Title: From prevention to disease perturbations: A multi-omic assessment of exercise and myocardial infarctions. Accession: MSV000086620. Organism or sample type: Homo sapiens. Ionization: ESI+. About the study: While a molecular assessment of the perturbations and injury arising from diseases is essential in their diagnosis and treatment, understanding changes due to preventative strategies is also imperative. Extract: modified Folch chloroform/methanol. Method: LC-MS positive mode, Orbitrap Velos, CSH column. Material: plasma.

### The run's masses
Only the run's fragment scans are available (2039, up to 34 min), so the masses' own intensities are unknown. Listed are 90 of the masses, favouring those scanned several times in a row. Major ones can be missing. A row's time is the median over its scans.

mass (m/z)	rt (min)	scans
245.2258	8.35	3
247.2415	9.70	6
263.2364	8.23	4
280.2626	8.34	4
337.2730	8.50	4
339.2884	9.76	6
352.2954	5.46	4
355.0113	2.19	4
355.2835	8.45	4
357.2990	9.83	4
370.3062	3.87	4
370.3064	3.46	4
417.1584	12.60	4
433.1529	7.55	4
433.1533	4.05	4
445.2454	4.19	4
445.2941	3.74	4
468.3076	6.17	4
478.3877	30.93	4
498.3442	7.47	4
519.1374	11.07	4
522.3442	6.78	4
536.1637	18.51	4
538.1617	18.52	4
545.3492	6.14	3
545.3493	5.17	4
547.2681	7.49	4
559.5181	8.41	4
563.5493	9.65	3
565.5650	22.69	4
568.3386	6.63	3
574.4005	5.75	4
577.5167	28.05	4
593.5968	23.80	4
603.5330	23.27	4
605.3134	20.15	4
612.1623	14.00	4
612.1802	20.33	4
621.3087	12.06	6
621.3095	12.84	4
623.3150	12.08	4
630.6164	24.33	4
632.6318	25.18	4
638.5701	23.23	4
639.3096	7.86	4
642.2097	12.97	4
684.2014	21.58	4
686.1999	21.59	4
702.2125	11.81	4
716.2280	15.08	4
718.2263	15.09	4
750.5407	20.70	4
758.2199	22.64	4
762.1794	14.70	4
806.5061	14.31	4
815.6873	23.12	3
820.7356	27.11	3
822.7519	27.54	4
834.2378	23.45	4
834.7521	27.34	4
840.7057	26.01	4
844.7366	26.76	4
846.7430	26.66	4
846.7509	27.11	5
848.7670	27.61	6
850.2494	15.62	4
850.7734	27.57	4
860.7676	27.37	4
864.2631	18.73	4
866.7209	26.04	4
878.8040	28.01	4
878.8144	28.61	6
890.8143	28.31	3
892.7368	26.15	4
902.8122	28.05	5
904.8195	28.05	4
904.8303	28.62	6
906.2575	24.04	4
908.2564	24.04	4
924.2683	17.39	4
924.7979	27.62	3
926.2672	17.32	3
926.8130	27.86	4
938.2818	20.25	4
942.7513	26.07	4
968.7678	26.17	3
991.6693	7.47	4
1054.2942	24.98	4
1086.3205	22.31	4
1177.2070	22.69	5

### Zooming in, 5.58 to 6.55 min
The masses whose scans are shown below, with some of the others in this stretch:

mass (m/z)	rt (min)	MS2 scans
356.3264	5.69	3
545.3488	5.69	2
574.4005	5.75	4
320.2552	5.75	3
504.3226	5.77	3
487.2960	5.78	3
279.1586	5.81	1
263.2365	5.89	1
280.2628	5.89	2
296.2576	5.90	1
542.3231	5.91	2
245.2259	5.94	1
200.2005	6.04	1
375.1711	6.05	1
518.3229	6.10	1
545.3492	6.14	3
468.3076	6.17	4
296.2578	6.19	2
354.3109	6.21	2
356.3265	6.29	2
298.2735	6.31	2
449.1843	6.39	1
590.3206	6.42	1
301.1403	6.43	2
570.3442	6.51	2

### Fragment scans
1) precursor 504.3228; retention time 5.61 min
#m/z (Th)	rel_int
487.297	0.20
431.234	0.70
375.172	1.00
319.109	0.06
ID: Best ion formula, uncertain: C29H47NO4P+.
Structure candidates for C29H43O4P [M+NH4]+, most likely first: CC(C)(C)c1cc2c(c(C(C)(C)C)c1)OP(=O)(O)Oc1c(cc(C(C)(C)C)cc1C(C)(C)C)C2 0.47; none of these 0.53
Peak assignments: 319.109 C17H20O4P+; 375.172 C21H28O4P+; 431.234 C25H36O4P+ loss of C4H11N; 487.297 C29H44O4P+ loss of NH3

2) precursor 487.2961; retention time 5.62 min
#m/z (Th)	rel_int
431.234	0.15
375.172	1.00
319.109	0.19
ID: [M+H]+ of C29H43O4P; best candidate, uncertain: CC(C)(C)c1cc2c(c(C(C)(C)C)c1)OP(=O)(O)Oc1c(cc(C(C)(C)C)cc1C(C)(C)C)C2. Likely class: Organic phosphoric acids and derivatives.
Structure candidates for C29H43O4P [M+H]+, most likely first: CC(C)(C)c1cc2c(c(C(C)(C)C)c1)OP(=O)(O)Oc1c(cc(C(C)(C)C)cc1C(C)(C)C)C2 0.54; CC(C)(C)c1ccc2c(C(C)(C)C)c1Cc1c(C(C)(C)C)ccc(c1C(C)(C)C)OP(=O)(O)O2 0.04; COP1(=O)Oc2c(cc(C(C)(C)C)cc2C(C)(C)C)-c2cc(C(C)(C)C)cc(C(C)(C)C)c2O1 0.04; CC(C)(C)c1cc2c(c(C(C)(C)C)c1)Cc1c(cc(C(C)(C)C)cc1C(C)(C)C)OP(=O)(O)O2 0.04; none of these 0.34
Peak assignments: 319.109 C17H20O4P+; 375.172 C21H28O4P+; 431.234 C25H36O4P+ loss of C4H8

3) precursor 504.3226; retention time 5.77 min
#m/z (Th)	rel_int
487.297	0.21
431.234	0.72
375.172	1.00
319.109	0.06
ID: Appears at about the same time as scan 2, and the two masses fit one molecule, C29H43O4P, as [M+H]+ there and [M+NH4]+ here. That would make the ion C29H47NO4P+.
Structure candidates for C29H43O4P [M+NH4]+, most likely first: CC(C)(C)c1cc2c(c(C(C)(C)C)c1)OP(=O)(O)Oc1c(cc(C(C)(C)C)cc1C(C)(C)C)C2 0.47; none of these 0.53
Peak assignments: 319.109 C17H20O4P+; 375.172 C21H28O4P+; 431.234 C25H36O4P+ loss of C4H11N; 487.297 C29H44O4P+ loss of NH3

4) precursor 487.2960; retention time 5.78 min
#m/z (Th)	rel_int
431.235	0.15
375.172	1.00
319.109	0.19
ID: [M+H]+ of C29H43O4P; best candidate, uncertain: CC(C)(C)c1cc2c(c(C(C)(C)C)c1)OP(=O)(O)Oc1c(cc(C(C)(C)C)cc1C(C)(C)C)C2. Likely class: Organic phosphoric acids and derivatives.
Structure candidates for C29H43O4P [M+H]+, most likely first: CC(C)(C)c1cc2c(c(C(C)(C)C)c1)OP(=O)(O)Oc1c(cc(C(C)(C)C)cc1C(C)(C)C)C2 0.54; CC(C)(C)c1ccc2c(C(C)(C)C)c1Cc1c(C(C)(C)C)ccc(c1C(C)(C)C)OP(=O)(O)O2 0.04; COP1(=O)Oc2c(cc(C(C)(C)C)cc2C(C)(C)C)-c2cc(C(C)(C)C)cc(C(C)(C)C)c2O1 0.04; CC(C)(C)c1cc2c(c(C(C)(C)C)c1)Cc1c(cc(C(C)(C)C)cc1C(C)(C)C)OP(=O)(O)O2 0.04; none of these 0.34
Peak assignments: 319.109 C17H20O4P+; 375.172 C21H28O4P+; 431.235 C25H36O4P+ loss of C4H8

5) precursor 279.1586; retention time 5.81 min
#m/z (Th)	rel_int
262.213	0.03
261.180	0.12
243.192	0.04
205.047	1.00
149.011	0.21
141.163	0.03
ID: The ion is C16H23O4+. This scan alone may not settle the call. Some main peaks are unassigned, so the spectrum may be mixed.

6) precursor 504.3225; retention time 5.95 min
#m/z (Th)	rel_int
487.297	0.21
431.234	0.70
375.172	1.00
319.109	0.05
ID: This mass peaks at the same time as that of scan 2, and together they fit one molecule, C29H43O4P, as [M+H]+ there and [M+NH4]+ here. That would make the ion C29H47NO4P+.
Structure candidates for C29H43O4P [M+NH4]+, most likely first: CC(C)(C)c1cc2c(c(C(C)(C)C)c1)OP(=O)(O)Oc1c(cc(C(C)(C)C)cc1C(C)(C)C)C2 0.47; none of these 0.53
Peak assignments: 319.109 C17H20O4P+; 375.172 C21H28O4P+; 431.234 C25H36O4P+ loss of C4H11N; 487.297 C29H44O4P+ loss of NH3

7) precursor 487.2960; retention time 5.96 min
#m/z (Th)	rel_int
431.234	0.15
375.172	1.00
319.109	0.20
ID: [M+H]+ of C29H43O4P; best candidate, uncertain: CC(C)(C)c1cc2c(c(C(C)(C)C)c1)OP(=O)(O)Oc1c(cc(C(C)(C)C)cc1C(C)(C)C)C2.
Structure candidates for C29H43O4P [M+H]+, most likely first: CC(C)(C)c1cc2c(c(C(C)(C)C)c1)OP(=O)(O)Oc1c(cc(C(C)(C)C)cc1C(C)(C)C)C2 0.54; CC(C)(C)c1ccc2c(C(C)(C)C)c1Cc1c(C(C)(C)C)ccc(c1C(C)(C)C)OP(=O)(O)O2 0.04; COP1(=O)Oc2c(cc(C(C)(C)C)cc2C(C)(C)C)-c2cc(C(C)(C)C)cc(C(C)(C)C)c2O1 0.04; CC(C)(C)c1cc2c(c(C(C)(C)C)c1)Cc1c(cc(C(C)(C)C)cc1C(C)(C)C)OP(=O)(O)O2 0.04; none of these 0.34
Peak assignments: 319.109 C17H20O4P+; 375.172 C21H28O4P+; 431.234 C25H36O4P+ loss of C4H8

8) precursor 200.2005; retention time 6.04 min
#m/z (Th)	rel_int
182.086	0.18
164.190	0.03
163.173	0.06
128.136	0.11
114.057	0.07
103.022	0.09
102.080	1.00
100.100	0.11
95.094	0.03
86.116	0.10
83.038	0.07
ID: Best ion formula, uncertain: C12H26NO+. Some main peaks are unassigned, so the spectrum may be mixed.

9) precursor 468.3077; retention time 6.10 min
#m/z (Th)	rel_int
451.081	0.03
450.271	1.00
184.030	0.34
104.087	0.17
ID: The ion is C22H47NO7P+. This scan alone may not settle the call.

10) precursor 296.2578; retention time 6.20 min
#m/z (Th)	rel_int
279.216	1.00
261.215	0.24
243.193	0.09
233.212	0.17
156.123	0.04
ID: The ion is C18H34NO2+. This scan alone may not settle the call. Some main peaks are unassigned, so the spectrum may be mixed.

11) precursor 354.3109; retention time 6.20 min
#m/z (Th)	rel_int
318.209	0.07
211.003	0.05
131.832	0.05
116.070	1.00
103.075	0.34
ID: Formula candidates: C20H40N3O2+ 0.53. The first would be C20H39N3O2 as [M+H]+. Under C20H40N3O2+: fragments: 116.070 C5H10NO2+, 103.075 C5H11O2+.

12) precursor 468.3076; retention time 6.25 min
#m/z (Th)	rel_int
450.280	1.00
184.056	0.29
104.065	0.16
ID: The ion is C22H47NO7P+. This scan alone may not settle the call. Some main peaks are unassigned, so the spectrum may be mixed.

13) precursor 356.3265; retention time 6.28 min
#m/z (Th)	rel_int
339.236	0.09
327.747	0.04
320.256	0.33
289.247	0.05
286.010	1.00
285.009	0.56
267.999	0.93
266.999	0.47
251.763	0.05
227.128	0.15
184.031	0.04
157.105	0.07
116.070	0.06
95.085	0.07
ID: By mass alone: 116.070 C5H10NO2+, 95.085 C7H11+.

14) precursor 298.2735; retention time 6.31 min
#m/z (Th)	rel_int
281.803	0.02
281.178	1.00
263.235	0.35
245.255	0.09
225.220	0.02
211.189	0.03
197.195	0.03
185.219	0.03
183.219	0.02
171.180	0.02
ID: Best ion formula, uncertain: C18H36NO2+. Some main peaks are unassigned, so the spectrum may be mixed.

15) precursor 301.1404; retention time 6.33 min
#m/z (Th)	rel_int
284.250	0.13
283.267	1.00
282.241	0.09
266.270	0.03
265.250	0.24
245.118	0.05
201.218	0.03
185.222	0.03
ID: Best ion formula, uncertain: C16H22NaO4+. This ion alone may not settle the call.

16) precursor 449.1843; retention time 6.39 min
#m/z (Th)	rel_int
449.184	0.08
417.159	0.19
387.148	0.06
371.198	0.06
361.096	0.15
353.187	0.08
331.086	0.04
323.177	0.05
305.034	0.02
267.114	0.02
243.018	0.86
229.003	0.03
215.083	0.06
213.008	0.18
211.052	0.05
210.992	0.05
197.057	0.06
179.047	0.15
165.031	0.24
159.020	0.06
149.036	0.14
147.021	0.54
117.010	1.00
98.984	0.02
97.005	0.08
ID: Best ion formula, uncertain: C20H35O7P2+.
Peak assignments: 97.005 CH6O3P+; 147.021 C5H8O3P+; 149.036 C5H10O3P+; 159.020 C6H8O3P+; 165.031 C5H10O4P+; 179.047 C6H12O4P+; 210.992 C5H9O5P2+; 211.052 C10H12O3P+; 213.008 C5H11O5P2+; 215.083 C10H16O3P+; 243.018 C6H13O6P2+; 323.177 C18H28O3P+; 331.086 C14H21O5P2+; 353.187 C19H30O4P+ loss of CH5O3P; 361.096 C15H23O6P2+ loss of C5H12O; 387.148 C18H29O5P2+ loss of C2H6O2; 417.159 C19H31O6P2+ loss of CH4O; 449.184 precursor

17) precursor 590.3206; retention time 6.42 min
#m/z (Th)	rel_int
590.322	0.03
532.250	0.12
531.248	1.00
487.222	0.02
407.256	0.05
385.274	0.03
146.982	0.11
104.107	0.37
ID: Tentatively the lipid LPC 22:6 (C30H50NO7P, [M+Na]+).
Peak assignments: 104.107 C5H14NO+; 146.982 C2H5NaO4P+; 531.248 C27H41NaO7P+ loss of C3H9N; 590.322 precursor

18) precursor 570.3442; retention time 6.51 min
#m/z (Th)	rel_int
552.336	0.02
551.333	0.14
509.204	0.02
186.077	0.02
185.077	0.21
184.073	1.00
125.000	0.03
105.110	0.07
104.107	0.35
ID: Tentatively the lipid LPC 22:6 (C30H50NO7P, [M+H]+). What was isolated is the M+2 isotope of that ion.

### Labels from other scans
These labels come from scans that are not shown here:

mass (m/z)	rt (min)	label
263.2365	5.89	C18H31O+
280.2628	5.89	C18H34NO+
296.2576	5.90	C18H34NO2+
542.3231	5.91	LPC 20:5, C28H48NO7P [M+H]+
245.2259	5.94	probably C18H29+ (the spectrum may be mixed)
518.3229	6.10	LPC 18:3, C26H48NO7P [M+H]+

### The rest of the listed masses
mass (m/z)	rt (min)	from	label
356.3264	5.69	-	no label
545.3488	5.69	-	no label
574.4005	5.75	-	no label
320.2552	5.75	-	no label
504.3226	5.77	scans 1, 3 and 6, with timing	probably [M+NH4]+ of the molecule that gives 487.2960 (C29H43O4P), usually a lab contaminant
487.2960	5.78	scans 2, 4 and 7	tentatively CC(C)(C)c1cc2c(c(C(C)(C)C)c1)OP(=O)(O)Oc1c(cc(C(C)(C)C)cc1C(C)(C)C)C2, C29H43O4P [M+H]+, usually a lab contaminant
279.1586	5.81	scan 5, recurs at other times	probably C16H23O4+ (the spectrum may be mixed) (perhaps background, or a peak's tail)
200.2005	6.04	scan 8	tentatively C12H26NO+ (the spectrum may be mixed)
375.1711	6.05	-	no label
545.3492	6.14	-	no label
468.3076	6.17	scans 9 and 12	probably C22H47NO7P+
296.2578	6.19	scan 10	probably C18H34NO2+ (the spectrum may be mixed)
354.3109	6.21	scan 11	no label
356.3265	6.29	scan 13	no label
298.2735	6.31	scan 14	tentatively C18H36NO2+ (the spectrum may be mixed)
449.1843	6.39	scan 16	tentatively C20H35O7P2+
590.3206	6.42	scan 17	tentatively LPC 22:6, C30H50NO7P [M+Na]+
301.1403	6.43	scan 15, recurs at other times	tentatively C16H22NaO4+ (perhaps background, or a peak's tail)
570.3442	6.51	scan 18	perhaps an isotope peak of C30H51NO7P+

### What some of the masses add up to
- At 5.78 min, 2 masses probably come from one molecule, tentatively CC(C)(C)c1cc2c(c(C(C)(C)C)c1)OP(=O)(O)Oc1c(cc(C(C)(C)C)cc1C(C)(C)C)C2 (C29H43O4P), usually a lab contaminant: 487.2960 [M+H]+ and 504.3226 [M+NH4]+.